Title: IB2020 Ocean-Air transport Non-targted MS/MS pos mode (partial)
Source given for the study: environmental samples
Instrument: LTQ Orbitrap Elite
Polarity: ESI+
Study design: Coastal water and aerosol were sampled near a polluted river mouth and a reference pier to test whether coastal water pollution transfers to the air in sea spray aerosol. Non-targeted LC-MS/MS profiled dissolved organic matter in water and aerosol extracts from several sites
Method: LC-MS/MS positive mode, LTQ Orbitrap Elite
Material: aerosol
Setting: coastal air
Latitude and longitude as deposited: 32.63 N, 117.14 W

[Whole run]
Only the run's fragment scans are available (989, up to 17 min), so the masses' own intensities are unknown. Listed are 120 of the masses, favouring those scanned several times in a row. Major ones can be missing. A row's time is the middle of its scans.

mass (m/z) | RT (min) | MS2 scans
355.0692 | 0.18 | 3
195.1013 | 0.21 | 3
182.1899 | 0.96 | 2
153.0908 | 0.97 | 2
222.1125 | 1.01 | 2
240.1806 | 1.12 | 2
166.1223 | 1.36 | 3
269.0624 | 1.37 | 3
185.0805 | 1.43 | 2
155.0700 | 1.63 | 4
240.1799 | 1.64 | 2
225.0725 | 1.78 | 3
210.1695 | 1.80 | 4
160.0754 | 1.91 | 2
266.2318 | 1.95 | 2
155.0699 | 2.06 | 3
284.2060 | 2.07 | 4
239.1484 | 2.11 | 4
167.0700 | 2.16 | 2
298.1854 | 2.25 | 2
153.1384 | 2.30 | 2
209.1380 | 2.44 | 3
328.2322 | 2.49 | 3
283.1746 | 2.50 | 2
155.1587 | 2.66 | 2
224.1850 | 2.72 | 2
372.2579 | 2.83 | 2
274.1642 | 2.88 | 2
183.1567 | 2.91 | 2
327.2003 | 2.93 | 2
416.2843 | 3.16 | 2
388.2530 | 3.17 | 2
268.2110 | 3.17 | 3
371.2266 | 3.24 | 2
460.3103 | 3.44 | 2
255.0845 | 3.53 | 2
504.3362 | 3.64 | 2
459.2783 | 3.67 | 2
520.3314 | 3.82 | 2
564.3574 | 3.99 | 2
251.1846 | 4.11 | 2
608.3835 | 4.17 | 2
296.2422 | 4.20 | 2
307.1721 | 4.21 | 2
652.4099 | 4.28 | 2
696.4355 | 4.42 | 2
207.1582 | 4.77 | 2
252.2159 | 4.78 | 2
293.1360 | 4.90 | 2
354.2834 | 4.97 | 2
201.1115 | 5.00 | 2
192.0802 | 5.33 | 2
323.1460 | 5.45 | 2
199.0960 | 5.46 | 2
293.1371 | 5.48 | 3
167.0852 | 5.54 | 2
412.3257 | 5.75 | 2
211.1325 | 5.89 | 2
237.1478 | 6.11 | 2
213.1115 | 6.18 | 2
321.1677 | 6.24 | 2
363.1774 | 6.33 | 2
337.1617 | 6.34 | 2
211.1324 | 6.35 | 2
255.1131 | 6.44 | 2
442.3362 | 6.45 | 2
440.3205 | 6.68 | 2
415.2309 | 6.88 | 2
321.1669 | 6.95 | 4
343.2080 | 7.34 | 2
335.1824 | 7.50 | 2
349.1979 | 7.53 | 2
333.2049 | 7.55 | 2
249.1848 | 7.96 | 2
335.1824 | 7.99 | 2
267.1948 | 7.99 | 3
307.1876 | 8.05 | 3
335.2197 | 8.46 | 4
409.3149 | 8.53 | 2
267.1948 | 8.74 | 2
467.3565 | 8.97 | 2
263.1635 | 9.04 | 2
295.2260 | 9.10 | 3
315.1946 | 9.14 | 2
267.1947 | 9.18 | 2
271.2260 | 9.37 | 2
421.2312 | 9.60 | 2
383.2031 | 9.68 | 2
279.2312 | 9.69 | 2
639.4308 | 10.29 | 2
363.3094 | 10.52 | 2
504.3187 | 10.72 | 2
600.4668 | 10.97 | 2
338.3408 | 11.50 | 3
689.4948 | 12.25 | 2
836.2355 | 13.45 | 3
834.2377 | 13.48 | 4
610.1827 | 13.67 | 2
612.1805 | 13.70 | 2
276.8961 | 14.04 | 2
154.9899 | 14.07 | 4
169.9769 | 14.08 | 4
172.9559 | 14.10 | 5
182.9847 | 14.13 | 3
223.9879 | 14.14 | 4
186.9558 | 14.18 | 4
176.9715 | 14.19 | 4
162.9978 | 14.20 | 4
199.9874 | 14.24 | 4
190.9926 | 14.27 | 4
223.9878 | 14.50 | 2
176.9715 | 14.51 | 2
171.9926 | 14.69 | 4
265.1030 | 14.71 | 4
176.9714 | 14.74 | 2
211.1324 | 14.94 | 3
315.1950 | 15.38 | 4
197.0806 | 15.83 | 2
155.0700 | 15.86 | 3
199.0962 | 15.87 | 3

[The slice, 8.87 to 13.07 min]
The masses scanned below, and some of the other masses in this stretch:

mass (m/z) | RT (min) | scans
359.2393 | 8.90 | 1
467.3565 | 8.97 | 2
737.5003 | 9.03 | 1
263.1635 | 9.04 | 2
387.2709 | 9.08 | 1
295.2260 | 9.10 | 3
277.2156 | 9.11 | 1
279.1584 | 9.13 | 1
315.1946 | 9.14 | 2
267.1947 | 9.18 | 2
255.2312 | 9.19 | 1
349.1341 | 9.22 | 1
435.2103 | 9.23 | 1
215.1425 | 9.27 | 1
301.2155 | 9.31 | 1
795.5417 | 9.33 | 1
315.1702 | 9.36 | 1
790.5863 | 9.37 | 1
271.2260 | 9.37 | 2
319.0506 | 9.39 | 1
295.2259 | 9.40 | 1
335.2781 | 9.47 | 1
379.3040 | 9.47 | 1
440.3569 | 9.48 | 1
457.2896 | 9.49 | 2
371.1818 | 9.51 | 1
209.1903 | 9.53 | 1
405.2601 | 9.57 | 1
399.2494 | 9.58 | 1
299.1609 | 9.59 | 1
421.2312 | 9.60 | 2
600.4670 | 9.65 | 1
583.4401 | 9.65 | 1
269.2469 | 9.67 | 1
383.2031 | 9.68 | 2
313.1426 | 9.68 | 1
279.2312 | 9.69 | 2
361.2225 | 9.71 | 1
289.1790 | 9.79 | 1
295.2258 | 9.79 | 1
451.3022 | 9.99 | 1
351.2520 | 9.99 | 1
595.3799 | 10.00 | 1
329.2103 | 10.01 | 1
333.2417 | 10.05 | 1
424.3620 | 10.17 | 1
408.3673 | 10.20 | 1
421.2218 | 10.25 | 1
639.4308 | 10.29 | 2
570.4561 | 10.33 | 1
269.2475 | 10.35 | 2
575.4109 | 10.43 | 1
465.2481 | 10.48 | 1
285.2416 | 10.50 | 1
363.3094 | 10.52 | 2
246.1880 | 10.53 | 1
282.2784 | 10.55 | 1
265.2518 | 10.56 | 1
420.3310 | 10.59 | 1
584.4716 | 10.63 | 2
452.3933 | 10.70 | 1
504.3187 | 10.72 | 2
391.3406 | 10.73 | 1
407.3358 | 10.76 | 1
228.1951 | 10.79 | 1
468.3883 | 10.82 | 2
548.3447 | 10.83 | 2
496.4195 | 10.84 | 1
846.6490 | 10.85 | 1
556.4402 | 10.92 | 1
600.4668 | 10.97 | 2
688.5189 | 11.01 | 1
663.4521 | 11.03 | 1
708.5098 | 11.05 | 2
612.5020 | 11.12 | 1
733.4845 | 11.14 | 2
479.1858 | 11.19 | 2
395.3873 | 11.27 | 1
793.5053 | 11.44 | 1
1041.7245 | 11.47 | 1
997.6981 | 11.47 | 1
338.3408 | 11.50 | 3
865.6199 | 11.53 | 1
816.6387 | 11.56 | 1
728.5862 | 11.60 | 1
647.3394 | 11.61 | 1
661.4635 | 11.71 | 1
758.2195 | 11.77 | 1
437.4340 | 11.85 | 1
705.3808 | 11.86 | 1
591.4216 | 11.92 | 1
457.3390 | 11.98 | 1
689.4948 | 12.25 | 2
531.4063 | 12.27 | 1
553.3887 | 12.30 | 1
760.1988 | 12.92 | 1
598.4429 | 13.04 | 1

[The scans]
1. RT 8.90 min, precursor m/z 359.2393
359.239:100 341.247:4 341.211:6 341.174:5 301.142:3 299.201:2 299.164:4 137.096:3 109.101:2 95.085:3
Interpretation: Best ion formula, uncertain: C17H36NaO6+. This ion alone may not settle the call.

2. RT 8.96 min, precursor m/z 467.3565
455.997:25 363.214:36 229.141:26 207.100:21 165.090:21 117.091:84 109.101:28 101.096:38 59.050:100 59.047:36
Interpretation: Best ion formula, uncertain: C24H51O8+. This ion alone may not settle the call. Estimated probability 0.85.
Fragment ions:
  207.100 = C12H15O3+
  165.090 = C10H13O2+
  117.091 = C6H13O2+
  109.101 = C8H13+
  101.096 = C6H13O+
  59.050 = C3H7O+

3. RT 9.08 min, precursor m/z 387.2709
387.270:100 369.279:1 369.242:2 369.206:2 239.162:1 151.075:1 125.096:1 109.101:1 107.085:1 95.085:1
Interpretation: Best ion formula, uncertain: C19H40NaO6+. This ion alone may not settle the call. Estimated probability 0.65.
Fragment ions:
  387.270 = precursor
  239.162 = C12H24NaO3+
  151.075 = C9H11O2+
  125.096 = C8H13O+
  109.101 = C8H13+
  107.085 = C8H11+
  95.085 = C7H11+

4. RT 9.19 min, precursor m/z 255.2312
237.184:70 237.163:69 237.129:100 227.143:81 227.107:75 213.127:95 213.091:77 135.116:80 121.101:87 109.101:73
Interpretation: The ion is C16H31O2+.

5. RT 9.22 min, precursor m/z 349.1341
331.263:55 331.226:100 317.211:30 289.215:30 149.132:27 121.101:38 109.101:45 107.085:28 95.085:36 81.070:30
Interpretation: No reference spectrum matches. No confident formula. By mass alone: 149.132 C11H17+, 121.101 C9H13+, 109.101 C8H13+, 107.085 C8H11+, 95.085 C7H11+, 81.070 C6H9+.

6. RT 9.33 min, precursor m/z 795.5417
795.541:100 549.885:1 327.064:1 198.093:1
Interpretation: Best ion formula, uncertain: C39H80NaO14+. This ion alone may not settle the call.

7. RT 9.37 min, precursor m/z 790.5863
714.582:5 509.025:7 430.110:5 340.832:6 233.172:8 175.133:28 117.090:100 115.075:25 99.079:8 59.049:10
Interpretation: Tentatively CC(O)COC(C)COC(C)COC(C)COC(C)COC(C)COC(C)COC(C)COC(C)COC(C)COC(C)COC(C)COC(C)CO (C39H80O14, [M+NH4]+). Estimated probability 0.68. Class: Organooxygen compounds. This scan alone may not settle the call.
Fragment ions:
  175.133 = C9H19O3+
  117.090 = C6H13O2+
  115.075 = C6H11O2+
  99.079 = C6H11O+
  59.049 = C3H7O+
Structure candidates for C39H80O14 [M+NH4]+, most likely first:
  CC(O)COC(C)COC(C)COC(C)COC(C)COC(C)COC(C)COC(C)COC(C)COC(C)COC(C)COC(C)COC(C)CO, p=68%
  other, p=32%

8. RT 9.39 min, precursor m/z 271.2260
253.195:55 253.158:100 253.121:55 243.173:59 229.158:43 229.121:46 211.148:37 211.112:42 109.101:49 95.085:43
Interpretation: Best ion formula, uncertain: C16H31O3+. This scan alone may not settle the call.

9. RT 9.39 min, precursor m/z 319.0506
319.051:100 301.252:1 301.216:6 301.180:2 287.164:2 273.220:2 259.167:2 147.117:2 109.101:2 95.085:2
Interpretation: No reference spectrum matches. No confident formula. By mass alone: 109.101 C8H13+, 95.085 C7H11+.

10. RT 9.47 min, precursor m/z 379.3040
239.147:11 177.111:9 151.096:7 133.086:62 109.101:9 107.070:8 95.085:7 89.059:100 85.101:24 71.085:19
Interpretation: [M+H]+ of C20H42O6; a weak lead is 2-[2-[2-[2-(2-decoxyethoxy)ethoxy]ethoxy]ethoxy]ethanol, CCCCCCCCCCOCCOCCOCCOCCOCCO or something close to it. Estimated probability 0.60. Class: Organooxygen compounds.
Fragment ions:
  239.147 = C10H23O6+
  177.111 = C8H17O4+
  151.096 = C6H15O4+
  133.086 = C6H13O3+
  109.101 = C8H13+
  107.070 = C4H11O3+
  95.085 = C7H11+
  89.059 = C4H9O2+
  85.101 = C6H13+
  71.085 = C5H11+

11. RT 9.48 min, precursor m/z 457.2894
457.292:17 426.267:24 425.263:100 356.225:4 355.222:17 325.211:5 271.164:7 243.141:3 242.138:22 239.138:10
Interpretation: Best ion formula, uncertain: C23H41N2O7+. Estimated probability 0.64.
Fragment ions:
  457.292 = precursor
  425.263 = C22H37N2O6+ loss of CH4O
  355.222 = C18H31N2O5+
  325.211 = C17H29N2O4+
  271.164 = C13H23N2O4+
  242.138 = C12H20NO4+
  239.138 = C12H19N2O3+

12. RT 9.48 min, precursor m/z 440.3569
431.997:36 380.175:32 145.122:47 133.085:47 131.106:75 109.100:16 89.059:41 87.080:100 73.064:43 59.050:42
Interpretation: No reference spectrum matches. No confident formula. By mass alone: 145.122 C8H17O2+, 133.085 C6H13O3+, 131.106 C7H15O2+, 109.100 C8H13+, 89.059 C4H9O2+, 59.050 C3H7O+.

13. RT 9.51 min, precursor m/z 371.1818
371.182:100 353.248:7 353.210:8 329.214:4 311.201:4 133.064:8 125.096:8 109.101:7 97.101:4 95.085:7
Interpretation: C20H28NaO5+; most likely C20H28O5 as [M+Na]+. No structure assigned. This scan alone may not settle the call. Estimated probability 0.87.
Fragment ions:
  371.182 = precursor
  133.064 = C9H9O+
  125.096 = C8H13O+
  109.101 = C8H13+
  97.101 = C7H13+
  95.085 = C7H11+

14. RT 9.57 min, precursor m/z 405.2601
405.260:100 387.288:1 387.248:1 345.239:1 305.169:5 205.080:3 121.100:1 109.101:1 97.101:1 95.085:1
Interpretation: C22H38NaO5+; most likely C22H38O5 as [M+Na]+. No structure assigned. Estimated probability 0.85.
Fragment ions:
  405.260 = precursor
  387.248 = C22H36NaO4+ loss of H2O
  345.239 = C20H34NaO3+ loss of C2H4O2
  121.100 = C9H13+
  109.101 = C8H13+
  97.101 = C7H13+
  95.085 = C7H11+

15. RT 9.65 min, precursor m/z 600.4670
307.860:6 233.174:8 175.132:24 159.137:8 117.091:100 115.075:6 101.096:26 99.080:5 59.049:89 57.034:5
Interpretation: C30H66NO10+; most likely C30H62O10 as [M+NH4]+. No structure assigned. Estimated probability 0.89. Class: Organooxygen compounds.
Fragment ions:
  233.174 = C12H25O4+
  175.132 = C9H19O3+
  159.137 = C9H19O2+
  117.091 = C6H13O2+
  115.075 = C6H11O2+
  101.096 = C6H13O+
  99.080 = C6H11O+
  59.049 = C3H7O+
  57.034 = C3H5O+

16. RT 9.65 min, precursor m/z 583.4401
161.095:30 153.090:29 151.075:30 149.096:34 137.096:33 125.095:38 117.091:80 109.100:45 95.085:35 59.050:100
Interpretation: C30H63O10+; most likely C30H62O10 as [M+H]+. No structure assigned. This scan alone may not settle the call. Estimated probability 0.72.
Fragment ions:
  161.095 = C11H13O+
  153.090 = C9H13O2+
  151.075 = C9H11O2+
  149.096 = C10H13O+
  137.096 = C9H13O+
  125.095 = C8H13O+
  117.091 = C6H13O2+
  109.100 = C8H13+
  95.085 = C7H11+
  59.050 = C3H7O+

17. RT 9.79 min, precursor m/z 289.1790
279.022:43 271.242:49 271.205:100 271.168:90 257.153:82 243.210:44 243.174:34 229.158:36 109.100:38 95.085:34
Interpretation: The ion is C18H25O3+. Estimated probability 0.97.
Fragment ions:
  271.168 = C18H23O2+ loss of H2O
  257.153 = C17H21O2+ loss of CH4O
  243.174 = C17H23O+ loss of CH2O2
  229.158 = C16H21O+ loss of C2H4O2
  109.100 = C8H13+
  95.085 = C7H11+

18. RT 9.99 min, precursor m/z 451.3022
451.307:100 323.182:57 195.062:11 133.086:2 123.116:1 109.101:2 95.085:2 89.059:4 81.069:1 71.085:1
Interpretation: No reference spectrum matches. Tentative formulas, best first: C24H44NaO6+, score 0.12. By mass alone: 89.059 C4H9O2+.

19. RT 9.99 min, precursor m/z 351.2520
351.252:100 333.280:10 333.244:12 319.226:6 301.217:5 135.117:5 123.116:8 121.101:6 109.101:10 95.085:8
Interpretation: C21H35O4+; most likely C21H34O4 as [M+H]+. No structure assigned. Estimated probability 0.82.
Fragment ions:
  351.252 = precursor
  319.226 = C20H31O3+ loss of CH4O
  135.117 = C10H15+
  123.116 = C9H15+
  121.101 = C9H13+
  109.101 = C8H13+
  95.085 = C7H11+

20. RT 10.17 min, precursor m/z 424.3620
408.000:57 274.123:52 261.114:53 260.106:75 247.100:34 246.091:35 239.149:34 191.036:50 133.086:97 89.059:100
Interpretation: [M+NH4]+ of C22H46O6; a weak lead is Laureth-5, CCCCCCCCCCCCOCCOCCOCCOCCOCCO or something close to it.

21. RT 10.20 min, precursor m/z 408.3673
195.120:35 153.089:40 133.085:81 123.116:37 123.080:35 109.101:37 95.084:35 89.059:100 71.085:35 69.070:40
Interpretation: [M+NH4]+ of C22H46O5; a weak lead is 2-[2-[2-(2-tetradecoxyethoxy)ethoxy]ethoxy]ethanol, CCCCCCCCCCCCCCOCCOCCOCCOCCO or something close to it. Estimated probability 0.59. Class: Organooxygen compounds. This scan alone may not settle the call.
Fragment ions:
  123.116 = C9H15+
  123.080 = C8H11O+
  109.101 = C8H13+
  95.084 = C7H11+
  71.085 = C5H11+
  69.070 = C5H9+

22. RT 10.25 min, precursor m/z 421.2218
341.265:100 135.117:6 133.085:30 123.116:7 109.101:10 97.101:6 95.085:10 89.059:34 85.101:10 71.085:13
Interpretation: Best ion formula, uncertain: C18H38NaO7S+. Estimated probability 0.68.
Fragment ions:
  341.265 = C18H38NaO4+ loss of SO3
  135.117 = C10H15+
  133.085 = C6H13O3+
  123.116 = C9H15+
  109.101 = C8H13+
  97.101 = C7H13+
  95.085 = C7H11+
  89.059 = C4H9O2+
  85.101 = C6H13+
  71.085 = C5H11+
Structure candidates for C18H38O7S [M+Na]+, most likely first:
  2-[2-(2-dodecoxyethoxy)ethoxy]ethyl hydrogen sulfate, CCCCCCCCCCCCOCCOCCOCCOS(=O)(=O)O, p=28%
  other, p=72%

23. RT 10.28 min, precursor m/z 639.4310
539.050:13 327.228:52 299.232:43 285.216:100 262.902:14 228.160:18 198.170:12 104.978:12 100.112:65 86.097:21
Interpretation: C33H59N4O8+; most likely C33H58N4O8 as [M+H]+. No structure assigned. Estimated probability 0.93. Class: Peptidomimetics. This scan alone may not settle the call.
Fragment ions:
  327.228 = C17H31N2O4+
  299.232 = C16H31N2O3+
  285.216 = C15H29N2O3+
  228.160 = C12H22NO3+
  100.112 = C6H14N+
  86.097 = C5H12N+

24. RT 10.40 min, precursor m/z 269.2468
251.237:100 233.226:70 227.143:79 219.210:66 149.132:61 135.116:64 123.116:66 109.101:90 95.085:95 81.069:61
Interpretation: C17H33O2+; most likely C17H32O2 as [M+H]+. No structure assigned. Estimated probability 0.83.
Fragment ions:
  251.237 = C17H31O+ loss of H2O
  233.226 = C17H29+ loss of 2 H2O
  219.210 = C16H27+
  135.116 = C10H15+
  123.116 = C9H15+
  109.101 = C8H13+
  95.085 = C7H11+
  81.069 = C6H9+

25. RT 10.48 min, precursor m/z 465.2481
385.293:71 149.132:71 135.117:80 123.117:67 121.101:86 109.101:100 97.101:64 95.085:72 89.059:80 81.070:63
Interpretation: Best ion formula, uncertain: C20H42NaO8S+. This scan alone may not settle the call. Estimated probability 0.68.
Fragment ions:
  385.293 = C20H42NaO5+ loss of SO3
  149.132 = C11H17+
  135.117 = C10H15+
  123.117 = C9H15+
  121.101 = C9H13+
  109.101 = C8H13+
  97.101 = C7H13+
  95.085 = C7H11+
  89.059 = C4H9O2+
  81.070 = C6H9+
Structure candidates for C20H42O8S [M+Na]+, most likely first:
  CCCCCCCCCCCCOCCOCCOCCOCCOS(=O)(=O)O, p=15%
  other, p=85%

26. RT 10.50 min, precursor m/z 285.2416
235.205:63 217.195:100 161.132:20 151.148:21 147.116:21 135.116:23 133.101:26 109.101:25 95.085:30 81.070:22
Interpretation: The ion is C17H33O3+. Estimated probability 1.00.
Fragment ions:
  235.205 = C16H27O+
  217.195 = C16H25+
  151.148 = C11H19+
  147.116 = C11H15+
  135.116 = C10H15+
  133.101 = C10H13+
  109.101 = C8H13+
  95.085 = C7H11+
  81.070 = C6H9+

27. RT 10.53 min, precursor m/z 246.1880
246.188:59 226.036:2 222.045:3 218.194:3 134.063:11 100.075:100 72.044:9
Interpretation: Best ion formula, uncertain: C13H28NOS+. Estimated probability 0.90.
Fragment ions:
  246.188 = precursor
  134.063 = C5H12NOS+
  100.075 = C5H10NO+
  72.044 = C3H6NO+
Structure candidates for C13H27NOS [M+H]+, most likely first:
  S-octyl N,N-diethylcarbamothioate, CCCCCCCCSC(=O)N(CC)CC, p=49%
  other, p=51%

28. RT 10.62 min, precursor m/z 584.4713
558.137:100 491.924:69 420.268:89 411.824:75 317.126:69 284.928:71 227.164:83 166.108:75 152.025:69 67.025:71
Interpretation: The ion is C30H66NO9+. This scan alone may not settle the call.

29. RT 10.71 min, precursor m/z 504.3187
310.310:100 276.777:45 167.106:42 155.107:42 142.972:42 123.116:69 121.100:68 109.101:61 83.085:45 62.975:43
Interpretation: Reads as siloxane background ion. This scan alone may not settle the call. Estimated probability 0.93.

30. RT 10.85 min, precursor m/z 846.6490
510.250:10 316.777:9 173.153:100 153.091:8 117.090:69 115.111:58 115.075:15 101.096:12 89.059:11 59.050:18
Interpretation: Best ion formula, uncertain: C43H92NO14+. Estimated probability 0.70.
Fragment ions:
  173.153 = C10H21O2+
  153.091 = C9H13O2+
  117.090 = C6H13O2+
  115.111 = C7H15O+
  115.075 = C6H11O2+
  101.096 = C6H13O+
  89.059 = C4H9O2+
  59.050 = C3H7O+
Structure candidates for C43H88O14 [M+NH4]+, most likely first:
  CCCCOCC(C)OCC(C)OCC(C)OCC(C)OCC(C)OCC(C)OCC(C)OCC(C)OCC(C)OCC(C)OCC(C)OCC(C)OCC(C)O (in silico), p=13%
  CCCCOC(C)COC(C)COC(C)COC(C)COC(C)COC(C)COC(C)COC(C)COC(C)COC(C)COC(C)COC(C)COC(C)CO, p=7%
  CCCCOCCCOCCCOCCCOCCCOCCCOCCCOCCCOCCCOCCCOCCCOCCCOCCCOCCCO, p=4%
  other, p=76%

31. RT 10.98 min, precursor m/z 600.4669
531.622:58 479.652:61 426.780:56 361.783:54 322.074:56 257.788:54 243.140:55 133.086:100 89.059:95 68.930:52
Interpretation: [M+NH4]+ of C30H62O10: Polidocanol, CCCCCCCCCCCCOCCOCCOCCOCCOCCOCCOCCOCCOCCO, or an isomer much like it.

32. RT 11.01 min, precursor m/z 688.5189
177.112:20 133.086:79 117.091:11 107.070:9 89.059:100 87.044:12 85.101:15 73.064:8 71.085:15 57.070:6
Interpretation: [M+NH4]+ of C34H70O12; a weak lead is CCCCCCCCCCCCOCCOCCOCCOCCOCCOCCOCCOCCOCCOCCOCCO or something close to it. Estimated probability 0.55. Class: Organooxygen compounds.
Fragment ions:
  177.112 = C8H17O4+
  133.086 = C6H13O3+
  117.091 = C6H13O2+
  107.070 = C4H11O3+
  89.059 = C4H9O2+
  87.044 = C4H7O2+
  85.101 = C6H13+
  73.064 = C4H9O+
  71.085 = C5H11+
  57.070 = C4H9+

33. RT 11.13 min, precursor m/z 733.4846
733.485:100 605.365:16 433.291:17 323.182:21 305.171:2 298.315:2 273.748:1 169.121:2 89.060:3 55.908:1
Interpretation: C40H70NaO10+; most likely C40H70O10 as [M+Na]+. No structure assigned. Estimated probability 0.87.
Fragment ions:
  733.485 = precursor
  605.365 = C32H54NaO9+
  323.182 = C16H28NaO5+
  305.171 = C16H26NaO4+
  169.121 = C10H17O2+

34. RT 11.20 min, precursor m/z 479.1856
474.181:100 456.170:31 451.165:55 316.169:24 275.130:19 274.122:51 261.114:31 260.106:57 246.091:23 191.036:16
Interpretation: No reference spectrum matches. No confident formula.

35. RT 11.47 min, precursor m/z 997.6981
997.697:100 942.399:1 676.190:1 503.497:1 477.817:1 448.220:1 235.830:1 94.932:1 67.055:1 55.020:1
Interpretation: Best ion formula, uncertain: C50H102NaO17+. This ion alone may not settle the call.

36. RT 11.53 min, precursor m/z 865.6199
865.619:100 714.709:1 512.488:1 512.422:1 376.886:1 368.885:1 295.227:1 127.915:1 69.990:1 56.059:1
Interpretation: Best ion formula, uncertain: C44H90NaO14+. This ion alone may not settle the call.

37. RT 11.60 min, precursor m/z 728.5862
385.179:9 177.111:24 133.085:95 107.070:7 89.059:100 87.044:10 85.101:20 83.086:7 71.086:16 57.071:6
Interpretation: [M+NH4]+ of C38H78O11; a weak lead is CCCCCCCCCCCCCCCCCCOCCOCCOCCOCCOCCOCCOCCOCCOCCOCCO or something close to it. Estimated probability 0.66. Class: Organooxygen compounds.
Fragment ions:
  107.070 = C4H11O3+
  87.044 = C4H7O2+
  85.101 = C6H13+
  83.086 = C6H11+
  71.086 = C5H11+
  57.071 = C4H9+

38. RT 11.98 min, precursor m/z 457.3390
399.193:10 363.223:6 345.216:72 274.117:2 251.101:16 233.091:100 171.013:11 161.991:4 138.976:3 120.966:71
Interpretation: [M+Na]+ of C24H51O4P, probably Tris(2-ethylhexyl)phosphate, CCCCC(CC)COP(=O)(OCC(CC)CCCC)OCC(CC)CCCC. Estimated probability 0.85. Class: Organic phosphoric acids and derivatives.
Fragment ions:
  345.216 = C16H35NaO4P+
  233.091 = C8H19NaO4P+
Structure candidates for C24H51O4P [M+Na]+, most likely first:
  Tris(2-ethylhexyl)phosphate, CCCCC(CC)COP(=O)(OCC(CC)CCCC)OCC(CC)CCCC, p=85%
  trioctyl phosphate, CCCCCCCCOP(=O)(OCCCCCCCC)OCCCCCCCC, p=5%
  other, p=10%

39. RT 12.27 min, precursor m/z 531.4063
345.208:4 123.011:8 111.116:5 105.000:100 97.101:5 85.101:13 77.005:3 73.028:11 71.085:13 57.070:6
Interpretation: Level 3: C30H58O5S | [M+H]+ | CCCCCCCCCCCCOC(=O)CCSCCC(=O)OCCCCCCC(O)CCCCC or isomer Chain, branch and double-bond positions are not determined. (Organic acids and derivatives / Carboxylic acids and derivatives).
Fragment ions:
  345.208 = C18H33O4S+
  123.011 = C3H7O3S+
  111.116 = C8H15+
  105.000 = C3H5O2S+
  97.101 = C7H13+
  85.101 = C6H13+
  77.005 = C2H5OS+
  73.028 = C3H5O2+
  71.085 = C5H11+

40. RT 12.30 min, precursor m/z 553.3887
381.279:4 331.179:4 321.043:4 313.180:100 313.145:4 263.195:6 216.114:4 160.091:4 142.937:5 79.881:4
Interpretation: Appears at about the same time as scan 39, and together they fit one molecule, C30H58O5S, as [M+H]+ there and [M+Na]+ here. So this ion is probably C30H58NaO5S+.
Fragment ions:
  313.180 = C15H30NaO3S+
Structure candidates for C30H58O5S [M+Na]+, most likely first:
  Didodecyl 3,3'-sulphinylbispropionate, CCCCCCCCCCCCOC(=O)CC[S+]([O-])CCC(=O)OCCCCCCCCCCCC, p=24%
  other, p=76%

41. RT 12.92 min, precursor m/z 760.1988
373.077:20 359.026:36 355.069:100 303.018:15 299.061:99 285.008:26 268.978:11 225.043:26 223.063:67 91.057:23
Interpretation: Reads as siloxane background ion. Estimated probability 0.95.

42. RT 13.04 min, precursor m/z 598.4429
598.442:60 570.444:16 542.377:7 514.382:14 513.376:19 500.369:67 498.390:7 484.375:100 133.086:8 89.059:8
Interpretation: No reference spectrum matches. No confident formula. By mass alone: 133.086 C6H13O3+, 89.059 C4H9O2+.

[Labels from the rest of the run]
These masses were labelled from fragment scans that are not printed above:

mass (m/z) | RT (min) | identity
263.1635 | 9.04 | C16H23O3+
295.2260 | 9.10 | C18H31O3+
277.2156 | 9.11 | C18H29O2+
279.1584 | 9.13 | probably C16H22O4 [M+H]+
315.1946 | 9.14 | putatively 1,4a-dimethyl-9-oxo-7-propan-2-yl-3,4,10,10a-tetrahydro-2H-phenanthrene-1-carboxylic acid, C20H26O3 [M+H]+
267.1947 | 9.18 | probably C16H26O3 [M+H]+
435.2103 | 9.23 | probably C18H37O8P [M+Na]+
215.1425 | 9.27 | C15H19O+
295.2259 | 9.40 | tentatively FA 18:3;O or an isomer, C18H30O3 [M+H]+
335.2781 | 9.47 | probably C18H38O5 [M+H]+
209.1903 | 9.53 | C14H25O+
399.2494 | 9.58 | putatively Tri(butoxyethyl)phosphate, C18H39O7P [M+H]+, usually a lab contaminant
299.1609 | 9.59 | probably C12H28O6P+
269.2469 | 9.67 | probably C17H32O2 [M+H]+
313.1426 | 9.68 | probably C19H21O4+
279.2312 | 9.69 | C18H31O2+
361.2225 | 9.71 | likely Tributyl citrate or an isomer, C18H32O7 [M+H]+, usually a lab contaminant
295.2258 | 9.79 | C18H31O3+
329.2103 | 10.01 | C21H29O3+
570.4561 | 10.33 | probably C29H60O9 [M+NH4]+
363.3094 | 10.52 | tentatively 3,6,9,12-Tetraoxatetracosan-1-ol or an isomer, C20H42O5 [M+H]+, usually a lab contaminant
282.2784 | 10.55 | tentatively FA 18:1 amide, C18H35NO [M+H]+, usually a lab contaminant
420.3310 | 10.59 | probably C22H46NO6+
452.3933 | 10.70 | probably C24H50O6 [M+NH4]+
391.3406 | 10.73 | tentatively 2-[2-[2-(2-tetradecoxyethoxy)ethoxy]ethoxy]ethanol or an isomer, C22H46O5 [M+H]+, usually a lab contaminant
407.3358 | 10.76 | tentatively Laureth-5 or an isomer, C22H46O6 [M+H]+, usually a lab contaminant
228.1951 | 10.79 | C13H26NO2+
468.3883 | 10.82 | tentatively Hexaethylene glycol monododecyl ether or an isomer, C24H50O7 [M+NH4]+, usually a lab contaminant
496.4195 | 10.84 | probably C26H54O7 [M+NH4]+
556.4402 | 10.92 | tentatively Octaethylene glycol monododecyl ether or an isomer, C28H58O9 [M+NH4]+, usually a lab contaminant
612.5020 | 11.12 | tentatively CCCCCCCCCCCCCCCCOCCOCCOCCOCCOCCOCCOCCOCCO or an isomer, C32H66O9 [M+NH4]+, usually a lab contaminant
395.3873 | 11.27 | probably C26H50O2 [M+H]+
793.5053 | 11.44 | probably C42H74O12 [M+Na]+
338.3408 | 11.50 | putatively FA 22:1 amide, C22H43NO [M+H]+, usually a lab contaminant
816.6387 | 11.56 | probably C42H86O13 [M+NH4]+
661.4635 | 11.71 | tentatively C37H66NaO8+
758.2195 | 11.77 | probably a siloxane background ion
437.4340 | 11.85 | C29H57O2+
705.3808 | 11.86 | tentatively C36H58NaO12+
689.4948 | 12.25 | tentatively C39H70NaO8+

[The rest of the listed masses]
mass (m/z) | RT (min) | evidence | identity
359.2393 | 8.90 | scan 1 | tentatively C17H36NaO6+
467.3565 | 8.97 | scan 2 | tentatively C24H51O8+
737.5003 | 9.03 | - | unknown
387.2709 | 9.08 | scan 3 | tentatively C19H40NaO6+
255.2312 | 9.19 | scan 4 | probably C16H31O2+
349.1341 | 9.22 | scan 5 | unknown
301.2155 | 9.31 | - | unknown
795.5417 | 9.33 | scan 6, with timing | probably [M+Na]+ of the molecule that gives 790.5863 (C39H80O14), usually a lab contaminant
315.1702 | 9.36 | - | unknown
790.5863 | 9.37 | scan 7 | tentatively CC(O)COC(C)COC(C)COC(C)COC(C)COC(C)COC(C)COC(C)COC(C)COC(C)COC(C)COC(C)COC(C)CO, C39H80O14 [M+NH4]+, usually a lab contaminant
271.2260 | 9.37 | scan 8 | tentatively C16H31O3+
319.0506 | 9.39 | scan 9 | unknown
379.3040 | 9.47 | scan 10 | tentatively 2-[2-[2-[2-(2-decoxyethoxy)ethoxy]ethoxy]ethoxy]ethanol or an isomer, C20H42O6 [M+H]+, usually a lab contaminant
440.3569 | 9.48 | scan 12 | unknown
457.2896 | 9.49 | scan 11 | tentatively C23H41N2O7+
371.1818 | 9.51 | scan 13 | probably C20H28O5 [M+Na]+
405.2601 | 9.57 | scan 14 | probably C22H38O5 [M+Na]+
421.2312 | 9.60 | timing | probably [M+Na]+ of the molecule that gives 399.2494 (putatively Tri(butoxyethyl)phosphate), usually a lab contaminant
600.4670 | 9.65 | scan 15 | probably C30H62O10 [M+NH4]+
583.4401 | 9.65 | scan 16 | probably C30H62O10 [M+H]+
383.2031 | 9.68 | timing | probably [M+Na]+ of the molecule that gives 361.2225 (likely Tributyl citrate or an isomer), usually a lab contaminant
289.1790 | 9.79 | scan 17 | C18H25O3+
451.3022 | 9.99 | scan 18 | unknown
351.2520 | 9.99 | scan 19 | probably C21H34O4 [M+H]+
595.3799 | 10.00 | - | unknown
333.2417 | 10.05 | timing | probably [M+H-H2O]+ of the molecule that gives 351.2520 (C21H34O4)
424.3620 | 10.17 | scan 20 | tentatively Laureth-5 or an isomer, C22H46O6 [M+NH4]+, usually a lab contaminant
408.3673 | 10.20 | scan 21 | tentatively 2-[2-[2-(2-tetradecoxyethoxy)ethoxy]ethoxy]ethanol or an isomer, C22H46O5 [M+NH4]+, usually a lab contaminant
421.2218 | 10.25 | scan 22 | tentatively C18H38NaO7S+
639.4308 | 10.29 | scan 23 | probably C33H58N4O8 [M+H]+
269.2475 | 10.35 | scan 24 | probably C17H32O2 [M+H]+
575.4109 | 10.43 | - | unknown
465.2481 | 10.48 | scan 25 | tentatively C20H42NaO8S+
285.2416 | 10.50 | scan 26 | C17H33O3+
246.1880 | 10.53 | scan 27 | tentatively C13H28NOS+
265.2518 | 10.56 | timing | probably [M+H-NH3]+ of the molecule that gives 282.2784 (tentatively FA 18:1 amide), usually a lab contaminant
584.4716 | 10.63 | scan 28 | probably C30H66NO9+
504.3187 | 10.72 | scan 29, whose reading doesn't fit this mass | unknown
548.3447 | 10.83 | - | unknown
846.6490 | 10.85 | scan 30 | tentatively C43H92NO14+
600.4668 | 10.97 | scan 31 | likely Polidocanol or an isomer, C30H62O10 [M+NH4]+, usually a lab contaminant
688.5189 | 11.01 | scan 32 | tentatively CCCCCCCCCCCCOCCOCCOCCOCCOCCOCCOCCOCCOCCOCCOCCO or an isomer, C34H70O12 [M+NH4]+, usually a lab contaminant
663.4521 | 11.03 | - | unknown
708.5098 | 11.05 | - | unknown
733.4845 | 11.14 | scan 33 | probably C40H70O10 [M+Na]+
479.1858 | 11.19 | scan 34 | unknown
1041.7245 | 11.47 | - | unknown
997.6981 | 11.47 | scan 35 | tentatively C50H102NaO17+
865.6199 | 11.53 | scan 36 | tentatively C44H90NaO14+
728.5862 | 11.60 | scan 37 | tentatively CCCCCCCCCCCCCCCCCCOCCOCCOCCOCCOCCOCCOCCOCCOCCOCCO or an isomer, C38H78O11 [M+NH4]+, usually a lab contaminant
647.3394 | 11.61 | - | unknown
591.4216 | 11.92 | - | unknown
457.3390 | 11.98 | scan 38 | likely Tris(2-ethylhexyl)phosphate, C24H51O4P [M+Na]+, usually a lab contaminant
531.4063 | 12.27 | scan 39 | tentatively CCCCCCCCCCCCOC(=O)CCSCCC(=O)OCCCCCCC(O)CCCCC or an isomer, C30H58O5S [M+H]+, usually a lab contaminant
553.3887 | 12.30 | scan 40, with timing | probably [M+Na]+ of the molecule that gives 531.4063 (tentatively CCCCCCCCCCCCOC(=O)CCSCCC(=O)OCCCCCCC(O)CCCCC or an isomer), usually a lab contaminant
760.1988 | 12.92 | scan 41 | probably a siloxane background ion
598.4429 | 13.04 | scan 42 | unknown

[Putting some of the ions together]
- At 9.37 min, 2 masses probably come from one molecule, tentatively CC(O)COC(C)COC(C)COC(C)COC(C)COC(C)COC(C)COC(C)COC(C)COC(C)COC(C)COC(C)COC(C)CO (C39H80O14), usually a lab contaminant: 790.5863 [M+NH4]+ and 795.5417 [M+Na]+.
- At 9.58 min, 2 masses probably come from one molecule, putatively Tri(butoxyethyl)phosphate (C18H39O7P), usually a lab contaminant: 399.2494 [M+H]+ and 421.2312 [M+Na]+.
- At 9.71 min, 2 masses probably come from one molecule, likely Tributyl citrate or an isomer (C18H32O7), usually a lab contaminant: 361.2225 [M+H]+ and 383.2031 [M+Na]+.
- At 9.99 min, 2 masses probably come from one molecule, C21H34O4: 351.2520 [M+H]+ and 333.2417 [M+H-H2O]+.
- At 10.55 min, 2 masses probably come from one molecule, tentatively FA 18:1 amide (C18H35NO), usually a lab contaminant: 282.2784 [M+H]+ and 265.2518 [M+H-NH3]+.
- At 12.27 min, 2 masses probably come from one molecule, tentatively CCCCCCCCCCCCOC(=O)CCSCCC(=O)OCCCCCCC(O)CCCCC or an isomer (C30H58O5S), usually a lab contaminant: 531.4063 [M+H]+ and 553.3887 [M+Na]+.